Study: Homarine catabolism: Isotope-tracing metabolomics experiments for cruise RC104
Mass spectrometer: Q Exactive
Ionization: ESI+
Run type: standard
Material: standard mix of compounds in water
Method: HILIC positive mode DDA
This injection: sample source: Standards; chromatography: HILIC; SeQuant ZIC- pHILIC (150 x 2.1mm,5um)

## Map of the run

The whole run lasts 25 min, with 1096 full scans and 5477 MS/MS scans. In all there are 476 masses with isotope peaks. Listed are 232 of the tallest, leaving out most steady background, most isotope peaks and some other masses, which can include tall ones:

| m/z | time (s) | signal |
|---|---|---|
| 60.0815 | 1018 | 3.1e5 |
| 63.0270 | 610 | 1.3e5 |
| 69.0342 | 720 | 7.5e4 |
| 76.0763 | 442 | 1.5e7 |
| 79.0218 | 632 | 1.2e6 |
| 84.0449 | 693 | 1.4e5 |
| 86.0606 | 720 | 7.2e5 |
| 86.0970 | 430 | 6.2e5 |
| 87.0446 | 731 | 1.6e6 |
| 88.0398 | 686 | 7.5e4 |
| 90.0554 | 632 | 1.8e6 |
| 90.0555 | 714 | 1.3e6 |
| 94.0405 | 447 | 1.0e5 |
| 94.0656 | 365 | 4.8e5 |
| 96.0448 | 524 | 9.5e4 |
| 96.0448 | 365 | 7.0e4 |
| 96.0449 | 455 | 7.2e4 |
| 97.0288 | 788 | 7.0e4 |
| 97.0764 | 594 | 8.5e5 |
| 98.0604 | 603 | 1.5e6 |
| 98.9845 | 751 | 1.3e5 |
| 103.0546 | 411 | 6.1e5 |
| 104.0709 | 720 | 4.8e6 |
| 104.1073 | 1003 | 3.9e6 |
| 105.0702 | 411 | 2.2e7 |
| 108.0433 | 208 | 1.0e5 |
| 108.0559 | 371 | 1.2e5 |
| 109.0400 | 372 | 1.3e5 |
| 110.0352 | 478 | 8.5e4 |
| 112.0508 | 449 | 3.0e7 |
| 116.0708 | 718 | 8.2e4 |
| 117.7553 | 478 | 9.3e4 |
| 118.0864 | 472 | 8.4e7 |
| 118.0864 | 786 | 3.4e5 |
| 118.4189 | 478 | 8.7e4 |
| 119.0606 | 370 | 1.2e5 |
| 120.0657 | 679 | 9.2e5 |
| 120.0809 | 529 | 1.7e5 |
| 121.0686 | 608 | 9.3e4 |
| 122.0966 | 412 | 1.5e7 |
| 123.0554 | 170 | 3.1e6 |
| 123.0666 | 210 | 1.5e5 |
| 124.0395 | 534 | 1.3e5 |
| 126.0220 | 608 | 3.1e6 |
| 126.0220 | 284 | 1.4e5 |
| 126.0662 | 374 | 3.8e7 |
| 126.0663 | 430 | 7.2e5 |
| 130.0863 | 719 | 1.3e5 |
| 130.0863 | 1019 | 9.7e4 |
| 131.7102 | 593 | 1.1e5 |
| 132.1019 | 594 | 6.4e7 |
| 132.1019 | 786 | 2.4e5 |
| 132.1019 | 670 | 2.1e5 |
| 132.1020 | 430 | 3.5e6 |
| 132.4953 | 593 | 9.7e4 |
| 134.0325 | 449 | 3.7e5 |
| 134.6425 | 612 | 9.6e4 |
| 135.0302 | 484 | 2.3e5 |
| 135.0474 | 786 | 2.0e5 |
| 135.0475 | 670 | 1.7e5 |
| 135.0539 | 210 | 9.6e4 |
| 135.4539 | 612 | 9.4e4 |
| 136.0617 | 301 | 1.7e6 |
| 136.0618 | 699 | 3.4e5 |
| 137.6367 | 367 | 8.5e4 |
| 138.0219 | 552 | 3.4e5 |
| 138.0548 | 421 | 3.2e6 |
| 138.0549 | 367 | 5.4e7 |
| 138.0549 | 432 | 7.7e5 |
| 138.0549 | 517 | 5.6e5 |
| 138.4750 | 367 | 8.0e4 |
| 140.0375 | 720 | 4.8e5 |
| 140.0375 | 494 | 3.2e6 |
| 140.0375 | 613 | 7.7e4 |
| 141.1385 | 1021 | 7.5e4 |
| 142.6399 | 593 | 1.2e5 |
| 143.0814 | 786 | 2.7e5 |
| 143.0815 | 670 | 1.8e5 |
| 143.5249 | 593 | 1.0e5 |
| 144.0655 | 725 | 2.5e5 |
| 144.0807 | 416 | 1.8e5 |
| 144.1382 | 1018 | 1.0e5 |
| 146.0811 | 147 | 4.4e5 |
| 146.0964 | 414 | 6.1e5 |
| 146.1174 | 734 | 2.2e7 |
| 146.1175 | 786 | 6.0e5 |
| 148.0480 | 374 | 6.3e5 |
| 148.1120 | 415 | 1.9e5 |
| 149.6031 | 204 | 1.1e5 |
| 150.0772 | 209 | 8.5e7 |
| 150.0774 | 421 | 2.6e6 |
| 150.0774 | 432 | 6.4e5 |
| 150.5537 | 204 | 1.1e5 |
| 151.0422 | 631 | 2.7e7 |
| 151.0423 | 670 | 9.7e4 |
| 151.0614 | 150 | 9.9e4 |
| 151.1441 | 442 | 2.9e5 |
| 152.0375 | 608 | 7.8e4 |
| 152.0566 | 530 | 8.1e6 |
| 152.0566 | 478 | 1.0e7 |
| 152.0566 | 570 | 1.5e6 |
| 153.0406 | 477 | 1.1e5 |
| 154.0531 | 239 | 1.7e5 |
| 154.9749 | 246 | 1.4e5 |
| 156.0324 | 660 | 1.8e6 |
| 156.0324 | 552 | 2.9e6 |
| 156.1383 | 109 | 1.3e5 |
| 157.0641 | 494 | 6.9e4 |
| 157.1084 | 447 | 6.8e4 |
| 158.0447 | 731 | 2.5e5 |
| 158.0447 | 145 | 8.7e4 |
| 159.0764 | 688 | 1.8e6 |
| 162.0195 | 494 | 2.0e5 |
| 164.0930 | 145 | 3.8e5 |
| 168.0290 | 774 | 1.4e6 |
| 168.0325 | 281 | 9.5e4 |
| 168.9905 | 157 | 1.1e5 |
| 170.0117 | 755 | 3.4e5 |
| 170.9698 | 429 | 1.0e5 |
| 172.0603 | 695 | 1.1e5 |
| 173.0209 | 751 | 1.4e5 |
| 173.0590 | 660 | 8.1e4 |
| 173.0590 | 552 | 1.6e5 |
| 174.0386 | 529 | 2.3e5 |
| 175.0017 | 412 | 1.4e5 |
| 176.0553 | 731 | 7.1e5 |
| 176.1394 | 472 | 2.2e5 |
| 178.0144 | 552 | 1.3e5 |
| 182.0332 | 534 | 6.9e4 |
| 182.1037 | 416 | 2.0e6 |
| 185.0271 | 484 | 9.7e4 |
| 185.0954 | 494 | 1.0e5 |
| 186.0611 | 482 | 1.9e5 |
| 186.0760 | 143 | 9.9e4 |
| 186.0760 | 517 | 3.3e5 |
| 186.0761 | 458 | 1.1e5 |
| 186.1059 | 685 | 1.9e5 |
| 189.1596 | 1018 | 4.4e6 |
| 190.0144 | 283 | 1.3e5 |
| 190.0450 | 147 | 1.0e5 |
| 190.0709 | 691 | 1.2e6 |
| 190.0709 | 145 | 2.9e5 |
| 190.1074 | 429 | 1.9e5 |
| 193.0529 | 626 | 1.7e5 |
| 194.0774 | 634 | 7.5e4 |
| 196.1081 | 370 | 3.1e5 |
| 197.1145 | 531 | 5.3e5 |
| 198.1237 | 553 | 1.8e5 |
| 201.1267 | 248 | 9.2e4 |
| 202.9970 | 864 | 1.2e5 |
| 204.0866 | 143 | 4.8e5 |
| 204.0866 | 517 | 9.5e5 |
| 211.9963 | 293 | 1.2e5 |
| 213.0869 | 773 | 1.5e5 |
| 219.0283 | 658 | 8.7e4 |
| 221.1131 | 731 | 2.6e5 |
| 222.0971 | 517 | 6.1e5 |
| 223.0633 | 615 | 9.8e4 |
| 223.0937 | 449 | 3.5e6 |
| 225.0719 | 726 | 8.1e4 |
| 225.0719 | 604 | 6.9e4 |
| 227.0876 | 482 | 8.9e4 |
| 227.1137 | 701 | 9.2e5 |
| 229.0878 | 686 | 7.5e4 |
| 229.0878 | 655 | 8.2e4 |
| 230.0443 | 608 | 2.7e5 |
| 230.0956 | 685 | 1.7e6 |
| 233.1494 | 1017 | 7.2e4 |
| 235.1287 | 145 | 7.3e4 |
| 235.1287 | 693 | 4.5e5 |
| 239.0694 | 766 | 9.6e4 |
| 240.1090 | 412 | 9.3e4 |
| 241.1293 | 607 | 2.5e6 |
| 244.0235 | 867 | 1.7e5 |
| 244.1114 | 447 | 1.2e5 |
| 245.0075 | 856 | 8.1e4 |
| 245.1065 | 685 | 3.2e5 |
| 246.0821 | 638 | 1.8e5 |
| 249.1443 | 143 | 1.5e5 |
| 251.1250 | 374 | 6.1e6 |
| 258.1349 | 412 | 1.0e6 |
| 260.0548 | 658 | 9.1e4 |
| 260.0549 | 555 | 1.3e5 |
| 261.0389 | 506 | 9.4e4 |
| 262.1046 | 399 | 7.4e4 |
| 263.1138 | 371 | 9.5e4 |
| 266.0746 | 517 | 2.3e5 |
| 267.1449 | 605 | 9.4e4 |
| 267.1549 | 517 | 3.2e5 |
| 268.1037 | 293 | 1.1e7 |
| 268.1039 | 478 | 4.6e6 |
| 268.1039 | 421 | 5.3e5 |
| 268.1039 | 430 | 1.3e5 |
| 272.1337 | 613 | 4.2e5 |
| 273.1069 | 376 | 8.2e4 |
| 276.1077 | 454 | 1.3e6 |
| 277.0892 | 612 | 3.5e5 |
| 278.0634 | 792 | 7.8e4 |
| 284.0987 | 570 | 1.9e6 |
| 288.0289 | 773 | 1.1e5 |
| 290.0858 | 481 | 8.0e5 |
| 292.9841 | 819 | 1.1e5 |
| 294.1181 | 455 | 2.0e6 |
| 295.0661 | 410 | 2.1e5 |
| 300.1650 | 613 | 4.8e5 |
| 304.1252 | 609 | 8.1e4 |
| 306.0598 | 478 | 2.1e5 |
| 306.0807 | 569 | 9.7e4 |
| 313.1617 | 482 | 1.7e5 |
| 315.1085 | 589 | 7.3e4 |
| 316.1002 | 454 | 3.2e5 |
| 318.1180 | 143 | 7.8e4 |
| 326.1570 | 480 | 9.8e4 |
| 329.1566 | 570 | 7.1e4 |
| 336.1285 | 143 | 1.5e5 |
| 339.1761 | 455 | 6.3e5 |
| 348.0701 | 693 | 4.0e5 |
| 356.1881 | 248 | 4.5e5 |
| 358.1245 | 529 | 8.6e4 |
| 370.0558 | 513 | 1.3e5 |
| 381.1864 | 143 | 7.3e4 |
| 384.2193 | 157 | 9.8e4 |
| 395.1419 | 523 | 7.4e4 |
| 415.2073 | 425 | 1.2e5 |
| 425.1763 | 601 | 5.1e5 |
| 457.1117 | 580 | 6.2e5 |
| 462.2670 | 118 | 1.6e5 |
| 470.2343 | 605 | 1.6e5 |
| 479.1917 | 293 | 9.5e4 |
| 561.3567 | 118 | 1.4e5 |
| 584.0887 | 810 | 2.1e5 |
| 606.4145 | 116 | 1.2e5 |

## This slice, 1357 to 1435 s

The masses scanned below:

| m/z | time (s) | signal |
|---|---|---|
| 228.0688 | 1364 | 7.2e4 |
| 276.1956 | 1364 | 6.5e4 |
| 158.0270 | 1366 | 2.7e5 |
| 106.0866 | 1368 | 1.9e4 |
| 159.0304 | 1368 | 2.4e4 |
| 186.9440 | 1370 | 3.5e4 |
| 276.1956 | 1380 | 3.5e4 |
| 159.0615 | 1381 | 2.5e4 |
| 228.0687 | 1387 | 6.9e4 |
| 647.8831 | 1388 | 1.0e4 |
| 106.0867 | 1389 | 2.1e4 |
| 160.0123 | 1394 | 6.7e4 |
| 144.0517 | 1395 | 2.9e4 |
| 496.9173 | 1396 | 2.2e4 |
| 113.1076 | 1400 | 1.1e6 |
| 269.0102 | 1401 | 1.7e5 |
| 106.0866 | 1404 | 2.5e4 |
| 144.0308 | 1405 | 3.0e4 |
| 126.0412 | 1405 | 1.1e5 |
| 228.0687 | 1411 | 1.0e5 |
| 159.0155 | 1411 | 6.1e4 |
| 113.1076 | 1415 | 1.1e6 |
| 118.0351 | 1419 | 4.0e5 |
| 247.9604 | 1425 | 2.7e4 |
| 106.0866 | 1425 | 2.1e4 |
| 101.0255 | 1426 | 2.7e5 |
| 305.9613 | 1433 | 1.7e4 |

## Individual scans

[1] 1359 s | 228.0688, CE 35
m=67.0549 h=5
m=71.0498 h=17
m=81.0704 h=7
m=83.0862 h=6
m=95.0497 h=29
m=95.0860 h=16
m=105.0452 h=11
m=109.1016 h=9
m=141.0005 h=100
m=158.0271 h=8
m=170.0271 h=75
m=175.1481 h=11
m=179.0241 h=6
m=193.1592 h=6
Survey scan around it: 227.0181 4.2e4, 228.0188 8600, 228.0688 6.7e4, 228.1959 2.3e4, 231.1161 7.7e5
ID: Ion C10H14NO3S+, likely [M+H]+ of C10H13NO3S; structure open. Confidence 0.94. Likely class: Benzene and substituted derivatives.
Structure candidates for C10H13NO3S [M+H]+, most likely first:
- 16% N-(3-oxobutyl)benzenesulfonamide, CC(=O)CCNS(=O)(=O)c1ccccc1
- 84% other
Peak formulas, by exact mass:
- 67.0549: C5H7+ loss of C5H7NO3S
- 71.0498: C4H7O+ loss of C6H7NO2S
- 81.0704: C6H9+ loss of C4H5NO3S
- 83.0862: C6H11+ loss of C4H3NO3S
- 95.0497: C6H7O+ loss of C4H7NO2S
- 95.0860: C7H11+ loss of C3H3NO3S
- 109.1016: C8H13+ loss of C2HNO3S
- 141.0005: C6H5O2S+ loss of C4H9NO
- 158.0271: C6H8NO2S+ loss of C4H6O
- 170.0271: C7H8NO2S+ loss of C3H6O

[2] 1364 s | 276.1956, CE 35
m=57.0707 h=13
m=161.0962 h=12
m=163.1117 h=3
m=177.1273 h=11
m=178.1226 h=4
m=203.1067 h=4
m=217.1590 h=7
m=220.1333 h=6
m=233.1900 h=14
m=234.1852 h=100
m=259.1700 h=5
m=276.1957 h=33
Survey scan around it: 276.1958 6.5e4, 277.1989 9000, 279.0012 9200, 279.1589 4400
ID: The ion is C17H26NO2+. Confidence 0.93.
Peak formulas, by exact mass:
- 57.0707: C4H9+
- 161.0962: C11H13O+ loss of C6H13NO
- 177.1273: C12H17O+ loss of C5H9NO
- 178.1226: C11H16NO+ loss of C6H10O
- 203.1067: C13H15O2+ loss of C4H11N
- 217.1590: C15H21O+ loss of C2H5NO
- 220.1333: C13H18NO2+ loss of C4H8
- 233.1900: C16H25O+ loss of HNCO
- 234.1852: C15H24NO+ loss of C2H2O
- 259.1700: C17H23O2+ loss of NH3
- 276.1957: C17H26NO2+ precursor

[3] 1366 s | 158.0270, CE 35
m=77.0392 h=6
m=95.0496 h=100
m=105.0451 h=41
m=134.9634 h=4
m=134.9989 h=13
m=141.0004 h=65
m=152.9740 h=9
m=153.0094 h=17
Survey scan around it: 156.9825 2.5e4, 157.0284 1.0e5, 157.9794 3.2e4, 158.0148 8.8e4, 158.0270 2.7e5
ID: The ion is C6H8NO2S+. Confidence 1.00. Likely class: Benzene and substituted derivatives.
Peak formulas, by exact mass:
- 77.0392: C6H5+ loss of H3NO2S
- 95.0496: C6H7O+ loss of HNOS
- 141.0004: C6H5O2S+ loss of NH3

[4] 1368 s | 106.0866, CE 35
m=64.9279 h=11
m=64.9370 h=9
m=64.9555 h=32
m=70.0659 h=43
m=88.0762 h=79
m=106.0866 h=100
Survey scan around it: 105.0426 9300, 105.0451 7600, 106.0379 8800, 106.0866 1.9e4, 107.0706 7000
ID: Diethanolamine, OCCNCCO; C4H11NO2, [M+H]+. No standard was run. Confidence 0.96. Likely class: Organonitrogen compounds.
Structure candidates for C4H11NO2 [M+H]+, most likely first:
- 96% Diethanolamine, OCCNCCO
- 4% other
Peak formulas, by exact mass:
- 70.0659: C4H8N+ loss of 2 H2O
- 88.0762: C4H10NO+ loss of H2O
- 106.0866: C4H12NO2+ precursor

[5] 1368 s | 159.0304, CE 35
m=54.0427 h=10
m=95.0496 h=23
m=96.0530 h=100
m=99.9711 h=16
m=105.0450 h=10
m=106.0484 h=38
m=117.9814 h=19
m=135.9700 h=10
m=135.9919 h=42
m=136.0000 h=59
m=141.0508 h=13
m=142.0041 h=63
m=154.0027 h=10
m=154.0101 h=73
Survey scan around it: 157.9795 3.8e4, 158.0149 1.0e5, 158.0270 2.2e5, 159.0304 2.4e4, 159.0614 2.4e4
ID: The ion is C6H8NO2S+. What was isolated is the M+1 isotope of that ion. The spectrum may be mixed.

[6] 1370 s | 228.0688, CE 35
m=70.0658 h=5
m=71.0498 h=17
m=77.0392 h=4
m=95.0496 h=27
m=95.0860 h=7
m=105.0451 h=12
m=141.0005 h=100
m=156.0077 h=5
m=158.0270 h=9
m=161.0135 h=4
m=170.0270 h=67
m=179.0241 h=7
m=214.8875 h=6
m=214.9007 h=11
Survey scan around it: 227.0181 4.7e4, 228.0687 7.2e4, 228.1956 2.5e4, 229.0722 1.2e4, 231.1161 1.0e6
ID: Ion C10H14NO3S+, likely [M+H]+ of C10H13NO3S; structure open. Confidence 0.95.
Structure candidates for C10H13NO3S [M+H]+, most likely first:
- 17% N-(3-oxobutyl)benzenesulfonamide, CC(=O)CCNS(=O)(=O)c1ccccc1
- 83% other
Peak formulas, by exact mass:
- 70.0658: C4H8N+ loss of C6H6O3S
- 71.0498: C4H7O+ loss of C6H7NO2S
- 77.0392: C6H5+ loss of C4H9NO3S
- 95.0496: C6H7O+ loss of C4H7NO2S
- 95.0860: C7H11+ loss of C3H3NO3S
- 141.0005: C6H5O2S+ loss of C4H9NO
- 158.0270: C6H8NO2S+ loss of C4H6O
- 170.0270: C7H8NO2S+ loss of C3H6O

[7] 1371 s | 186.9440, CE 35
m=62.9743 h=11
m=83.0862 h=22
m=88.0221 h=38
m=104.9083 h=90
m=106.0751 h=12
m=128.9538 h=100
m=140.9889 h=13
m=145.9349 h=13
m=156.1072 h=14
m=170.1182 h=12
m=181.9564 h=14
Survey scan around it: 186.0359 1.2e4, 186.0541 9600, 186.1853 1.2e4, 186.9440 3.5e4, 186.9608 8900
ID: Reads as inorganic or metal-containing ion. Confidence 0.80.

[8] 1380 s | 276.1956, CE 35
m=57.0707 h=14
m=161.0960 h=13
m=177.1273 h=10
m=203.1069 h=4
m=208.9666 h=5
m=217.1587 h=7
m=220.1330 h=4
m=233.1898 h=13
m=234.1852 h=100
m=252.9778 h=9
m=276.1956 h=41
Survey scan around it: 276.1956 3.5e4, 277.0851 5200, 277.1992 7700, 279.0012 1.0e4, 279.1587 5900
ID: The ion is C17H26NO2+. Confidence 0.93.
Structure candidates for C17H25NO2 [M+H]+, most likely first:
- 10% CC(C)(C)c1cc(C2CC(=O)N2)cc(C(C)(C)C)c1O (in silico)
- 3% 3-(3,5-ditert-butyl-2-hydroxyphenyl)prop-2-enamide, CC(C)(C)c1cc(C=CC(N)=O)c(O)c(C(C)(C)C)c1
- 87% other
Peak formulas, by exact mass:
- 57.0707: C4H9+
- 161.0960: C11H13O+ loss of C6H13NO
- 177.1273: C12H17O+ loss of C5H9NO
- 217.1587: C15H21O+ loss of C2H5NO
- 233.1898: C16H25O+ loss of HNCO
- 234.1852: C15H24NO+ loss of C2H2O
- 276.1956: C17H26NO2+ precursor

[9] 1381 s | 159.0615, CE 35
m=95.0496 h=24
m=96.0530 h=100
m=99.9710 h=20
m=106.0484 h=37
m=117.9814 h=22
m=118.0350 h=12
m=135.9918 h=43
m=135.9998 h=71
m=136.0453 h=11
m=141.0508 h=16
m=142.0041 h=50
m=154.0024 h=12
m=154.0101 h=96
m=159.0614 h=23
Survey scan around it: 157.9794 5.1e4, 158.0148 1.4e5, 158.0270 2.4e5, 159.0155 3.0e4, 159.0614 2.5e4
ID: Probably not a sample metabolite as such: magnesium adduct ion, MgC4H11N2O3+. Confidence 0.65. The spectrum may be mixed.

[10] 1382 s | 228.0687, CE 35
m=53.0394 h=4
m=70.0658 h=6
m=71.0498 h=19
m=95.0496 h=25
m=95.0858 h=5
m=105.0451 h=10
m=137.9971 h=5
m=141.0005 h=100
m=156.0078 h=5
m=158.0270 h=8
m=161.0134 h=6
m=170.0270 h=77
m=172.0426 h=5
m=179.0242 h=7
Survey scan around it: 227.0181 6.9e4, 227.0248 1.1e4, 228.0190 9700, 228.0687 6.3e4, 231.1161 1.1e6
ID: Ion C10H14NO3S+, likely [M+H]+ of C10H13NO3S; structure open. Confidence 0.97. Likely class: Benzene and substituted derivatives.
Structure candidates for C10H13NO3S [M+H]+, most likely first:
- 17% N-(3-oxobutyl)benzenesulfonamide, CC(=O)CCNS(=O)(=O)c1ccccc1
- 83% other
Peak formulas, by exact mass:
- 70.0658: C4H8N+ loss of C6H6O3S
- 71.0498: C4H7O+ loss of C6H7NO2S
- 95.0496: C6H7O+ loss of C4H7NO2S
- 95.0858: C7H11+ loss of C3H3NO3S
- 141.0005: C6H5O2S+ loss of C4H9NO
- 158.0270: C6H8NO2S+ loss of C4H6O
- 170.0270: C7H8NO2S+ loss of C3H6O
- 172.0426: C7H10NO2S+ loss of C3H4O

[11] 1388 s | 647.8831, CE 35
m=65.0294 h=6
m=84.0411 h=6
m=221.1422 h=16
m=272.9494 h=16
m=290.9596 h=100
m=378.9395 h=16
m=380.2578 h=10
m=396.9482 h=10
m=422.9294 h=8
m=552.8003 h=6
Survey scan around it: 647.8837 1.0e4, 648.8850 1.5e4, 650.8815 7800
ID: Reads as inorganic or metal-containing ion. Confidence 0.80.

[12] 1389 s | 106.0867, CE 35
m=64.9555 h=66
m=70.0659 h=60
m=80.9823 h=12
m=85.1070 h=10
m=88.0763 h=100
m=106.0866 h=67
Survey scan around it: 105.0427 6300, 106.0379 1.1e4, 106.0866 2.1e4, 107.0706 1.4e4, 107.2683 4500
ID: Diethanolamine, OCCNCCO; C4H11NO2, [M+H]+. No standard was run. Confidence 0.96. Likely class: Organonitrogen compounds.
Structure candidates for C4H11NO2 [M+H]+, most likely first:
- 96% Diethanolamine, OCCNCCO
- 4% other
Peak formulas, by exact mass:
- 70.0659: C4H8N+ loss of 2 H2O
- 88.0763: C4H10NO+ loss of H2O
- 106.0866: C4H12NO2+ precursor

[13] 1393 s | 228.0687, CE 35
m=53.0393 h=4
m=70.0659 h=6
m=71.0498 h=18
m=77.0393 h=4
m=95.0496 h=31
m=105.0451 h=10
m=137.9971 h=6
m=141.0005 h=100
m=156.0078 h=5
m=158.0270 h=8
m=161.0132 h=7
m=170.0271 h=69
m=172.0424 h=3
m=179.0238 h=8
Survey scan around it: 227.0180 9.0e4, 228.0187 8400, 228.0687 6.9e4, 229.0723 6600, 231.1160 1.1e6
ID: Ion C10H14NO3S+, likely [M+H]+ of C10H13NO3S; structure open. Confidence 0.97. Likely class: Benzene and substituted derivatives.
Structure candidates for C10H13NO3S [M+H]+, most likely first:
- 17% N-(3-oxobutyl)benzenesulfonamide, CC(=O)CCNS(=O)(=O)c1ccccc1
- 83% other
Peak formulas, by exact mass:
- 70.0659: C4H8N+ loss of C6H6O3S
- 71.0498: C4H7O+ loss of C6H7NO2S
- 95.0496: C6H7O+ loss of C4H7NO2S
- 141.0005: C6H5O2S+ loss of C4H9NO
- 158.0270: C6H8NO2S+ loss of C4H6O
- 170.0271: C7H8NO2S+ loss of C3H6O

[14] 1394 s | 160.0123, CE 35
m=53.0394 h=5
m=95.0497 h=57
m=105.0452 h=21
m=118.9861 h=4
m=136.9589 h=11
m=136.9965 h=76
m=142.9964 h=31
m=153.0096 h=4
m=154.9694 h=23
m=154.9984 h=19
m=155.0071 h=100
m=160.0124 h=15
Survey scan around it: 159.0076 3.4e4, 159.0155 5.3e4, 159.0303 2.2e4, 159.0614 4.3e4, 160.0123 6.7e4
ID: Not annotated.

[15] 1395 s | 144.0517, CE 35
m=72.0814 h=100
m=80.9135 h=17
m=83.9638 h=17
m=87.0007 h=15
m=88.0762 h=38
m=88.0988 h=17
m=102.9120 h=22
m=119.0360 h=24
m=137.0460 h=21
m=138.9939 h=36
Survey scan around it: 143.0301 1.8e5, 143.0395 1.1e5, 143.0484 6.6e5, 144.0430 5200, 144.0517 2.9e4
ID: Unknown. The spectrum may be mixed.

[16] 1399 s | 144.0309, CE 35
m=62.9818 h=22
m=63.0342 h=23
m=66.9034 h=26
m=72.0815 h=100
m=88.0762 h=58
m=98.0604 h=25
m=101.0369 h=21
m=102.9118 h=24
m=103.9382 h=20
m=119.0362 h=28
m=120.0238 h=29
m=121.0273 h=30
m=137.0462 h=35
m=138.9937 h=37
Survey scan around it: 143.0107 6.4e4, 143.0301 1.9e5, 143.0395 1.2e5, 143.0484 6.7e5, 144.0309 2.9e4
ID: Not annotated. The spectrum may be mixed.

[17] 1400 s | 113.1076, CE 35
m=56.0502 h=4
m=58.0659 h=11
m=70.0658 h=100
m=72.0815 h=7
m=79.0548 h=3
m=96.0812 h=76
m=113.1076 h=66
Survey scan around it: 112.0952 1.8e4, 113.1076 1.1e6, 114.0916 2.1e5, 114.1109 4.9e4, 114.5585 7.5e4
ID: Ion C6H13N2+, likely [M+H]+ of C6H12N2; structure open. Confidence 0.96.
Peak formulas, by exact mass:
- 56.0502: C3H6N+ loss of C3H7N
- 58.0659: C3H8N+ loss of C3H5N
- 70.0658: C4H8N+ loss of C2H5N
- 72.0815: C4H10N+ loss of C2H3N
- 96.0812: C6H10N+ loss of NH3
- 113.1076: C6H13N2+ precursor

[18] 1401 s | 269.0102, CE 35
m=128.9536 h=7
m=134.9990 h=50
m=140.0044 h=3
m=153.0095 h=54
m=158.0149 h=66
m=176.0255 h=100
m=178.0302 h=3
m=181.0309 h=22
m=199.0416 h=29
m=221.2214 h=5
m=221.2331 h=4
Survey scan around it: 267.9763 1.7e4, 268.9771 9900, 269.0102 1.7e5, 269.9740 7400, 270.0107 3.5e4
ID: Reads as metal adduct ion. Confidence 0.51.

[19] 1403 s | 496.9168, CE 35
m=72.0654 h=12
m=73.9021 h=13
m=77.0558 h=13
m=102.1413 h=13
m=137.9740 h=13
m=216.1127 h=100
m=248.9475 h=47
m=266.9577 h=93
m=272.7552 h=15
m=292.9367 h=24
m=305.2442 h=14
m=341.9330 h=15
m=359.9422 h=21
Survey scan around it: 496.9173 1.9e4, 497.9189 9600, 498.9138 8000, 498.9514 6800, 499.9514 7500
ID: Reads as inorganic or metal-containing ion. Confidence 0.65.

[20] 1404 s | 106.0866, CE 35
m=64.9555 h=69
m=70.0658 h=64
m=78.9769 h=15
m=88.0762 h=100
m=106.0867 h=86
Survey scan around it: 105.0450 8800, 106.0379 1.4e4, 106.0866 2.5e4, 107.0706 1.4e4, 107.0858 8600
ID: Diethanolamine, OCCNCCO; C4H11NO2, [M+H]+. No standard was run. Confidence 0.96. Likely class: Organonitrogen compounds.
Structure candidates for C4H11NO2 [M+H]+, most likely first:
- 96% Diethanolamine, OCCNCCO
- 4% other
Peak formulas, by exact mass:
- 70.0658: C4H8N+ loss of 2 H2O
- 88.0762: C4H10NO+ loss of H2O
- 106.0867: C4H12NO2+ precursor

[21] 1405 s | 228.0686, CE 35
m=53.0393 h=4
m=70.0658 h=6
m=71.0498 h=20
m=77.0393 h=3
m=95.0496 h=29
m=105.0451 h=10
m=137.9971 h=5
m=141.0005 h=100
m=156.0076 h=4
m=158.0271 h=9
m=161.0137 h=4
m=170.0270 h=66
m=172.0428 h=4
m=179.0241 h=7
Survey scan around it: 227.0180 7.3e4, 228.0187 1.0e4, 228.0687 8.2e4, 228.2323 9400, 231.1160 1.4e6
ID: Ion C10H14NO3S+, likely [M+H]+ of C10H13NO3S; structure open. Confidence 0.97. Likely class: Benzene and substituted derivatives.
Structure candidates for C10H13NO3S [M+H]+, most likely first:
- 17% N-(3-oxobutyl)benzenesulfonamide, CC(=O)CCNS(=O)(=O)c1ccccc1
- 83% other
Peak formulas, by exact mass:
- 53.0393: C4H5+ loss of C6H9NO3S
- 70.0658: C4H8N+ loss of C6H6O3S
- 71.0498: C4H7O+ loss of C6H7NO2S
- 95.0496: C6H7O+ loss of C4H7NO2S
- 141.0005: C6H5O2S+ loss of C4H9NO
- 158.0271: C6H8NO2S+ loss of C4H6O
- 170.0270: C7H8NO2S+ loss of C3H6O

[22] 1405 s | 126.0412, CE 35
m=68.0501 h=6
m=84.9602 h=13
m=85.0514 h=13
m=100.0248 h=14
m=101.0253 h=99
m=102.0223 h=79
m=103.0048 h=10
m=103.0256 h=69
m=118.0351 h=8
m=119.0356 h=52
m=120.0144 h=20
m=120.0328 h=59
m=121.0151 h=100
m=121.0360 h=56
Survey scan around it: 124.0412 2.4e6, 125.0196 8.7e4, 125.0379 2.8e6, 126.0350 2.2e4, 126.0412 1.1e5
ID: Fragments with one fitting formula: 68.0501 C4H6N+.

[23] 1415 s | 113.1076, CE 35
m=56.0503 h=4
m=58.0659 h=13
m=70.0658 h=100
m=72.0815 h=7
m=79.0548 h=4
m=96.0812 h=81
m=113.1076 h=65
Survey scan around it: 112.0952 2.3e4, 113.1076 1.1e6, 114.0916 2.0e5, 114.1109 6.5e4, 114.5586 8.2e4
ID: Ion C6H13N2+, likely [M+H]+ of C6H12N2; structure open. Confidence 0.96.
Peak formulas, by exact mass:
- 56.0503: C3H6N+ loss of C3H7N
- 58.0659: C3H8N+ loss of C3H5N
- 70.0658: C4H8N+ loss of C2H5N
- 72.0815: C4H10N+ loss of C2H3N
- 96.0812: C6H10N+ loss of NH3
- 113.1076: C6H13N2+ precursor

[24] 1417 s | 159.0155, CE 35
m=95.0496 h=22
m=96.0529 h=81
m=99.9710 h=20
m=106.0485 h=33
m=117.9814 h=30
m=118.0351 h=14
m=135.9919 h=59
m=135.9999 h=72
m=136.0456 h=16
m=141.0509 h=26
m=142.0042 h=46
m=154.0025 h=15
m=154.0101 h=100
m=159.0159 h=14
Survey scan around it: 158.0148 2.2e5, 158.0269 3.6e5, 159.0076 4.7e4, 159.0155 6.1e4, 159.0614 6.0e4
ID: Not annotated. The spectrum may be mixed.

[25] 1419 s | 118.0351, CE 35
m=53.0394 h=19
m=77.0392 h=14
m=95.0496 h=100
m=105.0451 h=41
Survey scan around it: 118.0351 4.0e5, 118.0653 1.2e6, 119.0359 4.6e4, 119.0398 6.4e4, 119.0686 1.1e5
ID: Not annotated. The spectrum may be mixed.

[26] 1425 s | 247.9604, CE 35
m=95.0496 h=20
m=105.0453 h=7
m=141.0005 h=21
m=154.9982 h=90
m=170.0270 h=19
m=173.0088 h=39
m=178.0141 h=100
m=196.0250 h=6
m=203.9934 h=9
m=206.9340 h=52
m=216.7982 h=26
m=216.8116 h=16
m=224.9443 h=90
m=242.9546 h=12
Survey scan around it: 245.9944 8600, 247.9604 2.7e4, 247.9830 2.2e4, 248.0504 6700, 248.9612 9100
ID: No confident match or formula. The spectrum may be mixed.

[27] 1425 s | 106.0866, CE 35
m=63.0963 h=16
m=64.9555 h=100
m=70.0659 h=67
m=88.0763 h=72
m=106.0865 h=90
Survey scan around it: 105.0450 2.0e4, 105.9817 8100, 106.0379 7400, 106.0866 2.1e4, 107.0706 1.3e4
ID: Diethanolamine, OCCNCCO; C4H11NO2, [M+H]+. No standard was run. Confidence 0.96. Likely class: Organonitrogen compounds.
Structure candidates for C4H11NO2 [M+H]+, most likely first:
- 96% Diethanolamine, OCCNCCO
- 4% other
Peak formulas, by exact mass:
- 70.0659: C4H8N+ loss of 2 H2O
- 88.0763: C4H10NO+ loss of H2O
- 106.0865: C4H12NO2+ precursor

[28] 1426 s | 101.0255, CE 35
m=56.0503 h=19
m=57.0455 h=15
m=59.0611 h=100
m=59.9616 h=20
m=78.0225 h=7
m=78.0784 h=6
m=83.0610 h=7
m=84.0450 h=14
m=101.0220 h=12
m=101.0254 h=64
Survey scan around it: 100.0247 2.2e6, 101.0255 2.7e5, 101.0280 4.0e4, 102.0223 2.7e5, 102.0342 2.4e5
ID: Unknown.

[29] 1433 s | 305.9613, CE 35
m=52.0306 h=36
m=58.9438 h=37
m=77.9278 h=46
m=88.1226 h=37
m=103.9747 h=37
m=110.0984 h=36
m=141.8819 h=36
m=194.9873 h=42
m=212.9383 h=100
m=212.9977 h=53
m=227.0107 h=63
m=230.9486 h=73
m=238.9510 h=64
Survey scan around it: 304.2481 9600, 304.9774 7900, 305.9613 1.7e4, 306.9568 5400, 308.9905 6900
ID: Reads as inorganic or metal-containing ion. Confidence 0.65.

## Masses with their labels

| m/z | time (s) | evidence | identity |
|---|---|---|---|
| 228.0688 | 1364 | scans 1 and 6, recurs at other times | probably C10H13NO3S [M+H]+ (perhaps background, or a peak's tail) |
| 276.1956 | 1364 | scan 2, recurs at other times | C17H26NO2+ (perhaps background, or a peak's tail) |
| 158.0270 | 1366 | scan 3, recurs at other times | C6H8NO2S+ (perhaps background, or a peak's tail) |
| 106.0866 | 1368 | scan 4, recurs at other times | Diethanolamine, C4H11NO2 [M+H]+, usually a lab contaminant (perhaps background, or a peak's tail) |
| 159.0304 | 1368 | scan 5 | perhaps an isotope peak of C6H8NO2S+ |
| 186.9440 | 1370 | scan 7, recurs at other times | probably an inorganic or metal-containing ion (perhaps background, or a peak's tail) |
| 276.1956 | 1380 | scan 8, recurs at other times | C17H26NO2+ (perhaps background, or a peak's tail) |
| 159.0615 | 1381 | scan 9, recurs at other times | probably a magnesium adduct ion (perhaps background, or a peak's tail) |
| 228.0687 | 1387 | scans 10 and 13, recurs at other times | probably C10H13NO3S [M+H]+ (perhaps background, or a peak's tail) |
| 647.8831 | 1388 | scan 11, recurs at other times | probably an inorganic or metal-containing ion (perhaps background, or a peak's tail) |
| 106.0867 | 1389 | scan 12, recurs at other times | Diethanolamine, C4H11NO2 [M+H]+, usually a lab contaminant (perhaps background, or a peak's tail) |
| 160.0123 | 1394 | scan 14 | no label |
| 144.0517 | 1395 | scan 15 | no label |
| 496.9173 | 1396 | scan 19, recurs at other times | probably an inorganic or metal-containing ion (perhaps background, or a peak's tail) |
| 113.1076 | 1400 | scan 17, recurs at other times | probably C6H12N2 [M+H]+ (perhaps background, or a peak's tail) |
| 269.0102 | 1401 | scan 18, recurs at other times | probably a metal adduct ion (perhaps background, or a peak's tail) |
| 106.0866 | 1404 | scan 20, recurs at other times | Diethanolamine, C4H11NO2 [M+H]+, usually a lab contaminant (perhaps background, or a peak's tail) |
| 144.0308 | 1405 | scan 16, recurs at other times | no label (perhaps background, or a peak's tail) |
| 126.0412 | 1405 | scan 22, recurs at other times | no label (perhaps background, or a peak's tail) |
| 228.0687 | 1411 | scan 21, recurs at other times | probably C10H13NO3S [M+H]+ (perhaps background, or a peak's tail) |
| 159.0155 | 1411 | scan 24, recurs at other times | no label (perhaps background, or a peak's tail) |
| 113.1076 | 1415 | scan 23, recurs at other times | probably C6H12N2 [M+H]+ (perhaps background, or a peak's tail) |
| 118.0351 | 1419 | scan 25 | no label |
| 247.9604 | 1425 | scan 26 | no label |
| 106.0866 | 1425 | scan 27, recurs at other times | Diethanolamine, C4H11NO2 [M+H]+, usually a lab contaminant (perhaps background, or a peak's tail) |
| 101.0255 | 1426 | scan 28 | no label |
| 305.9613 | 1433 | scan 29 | probably an inorganic or metal-containing ion |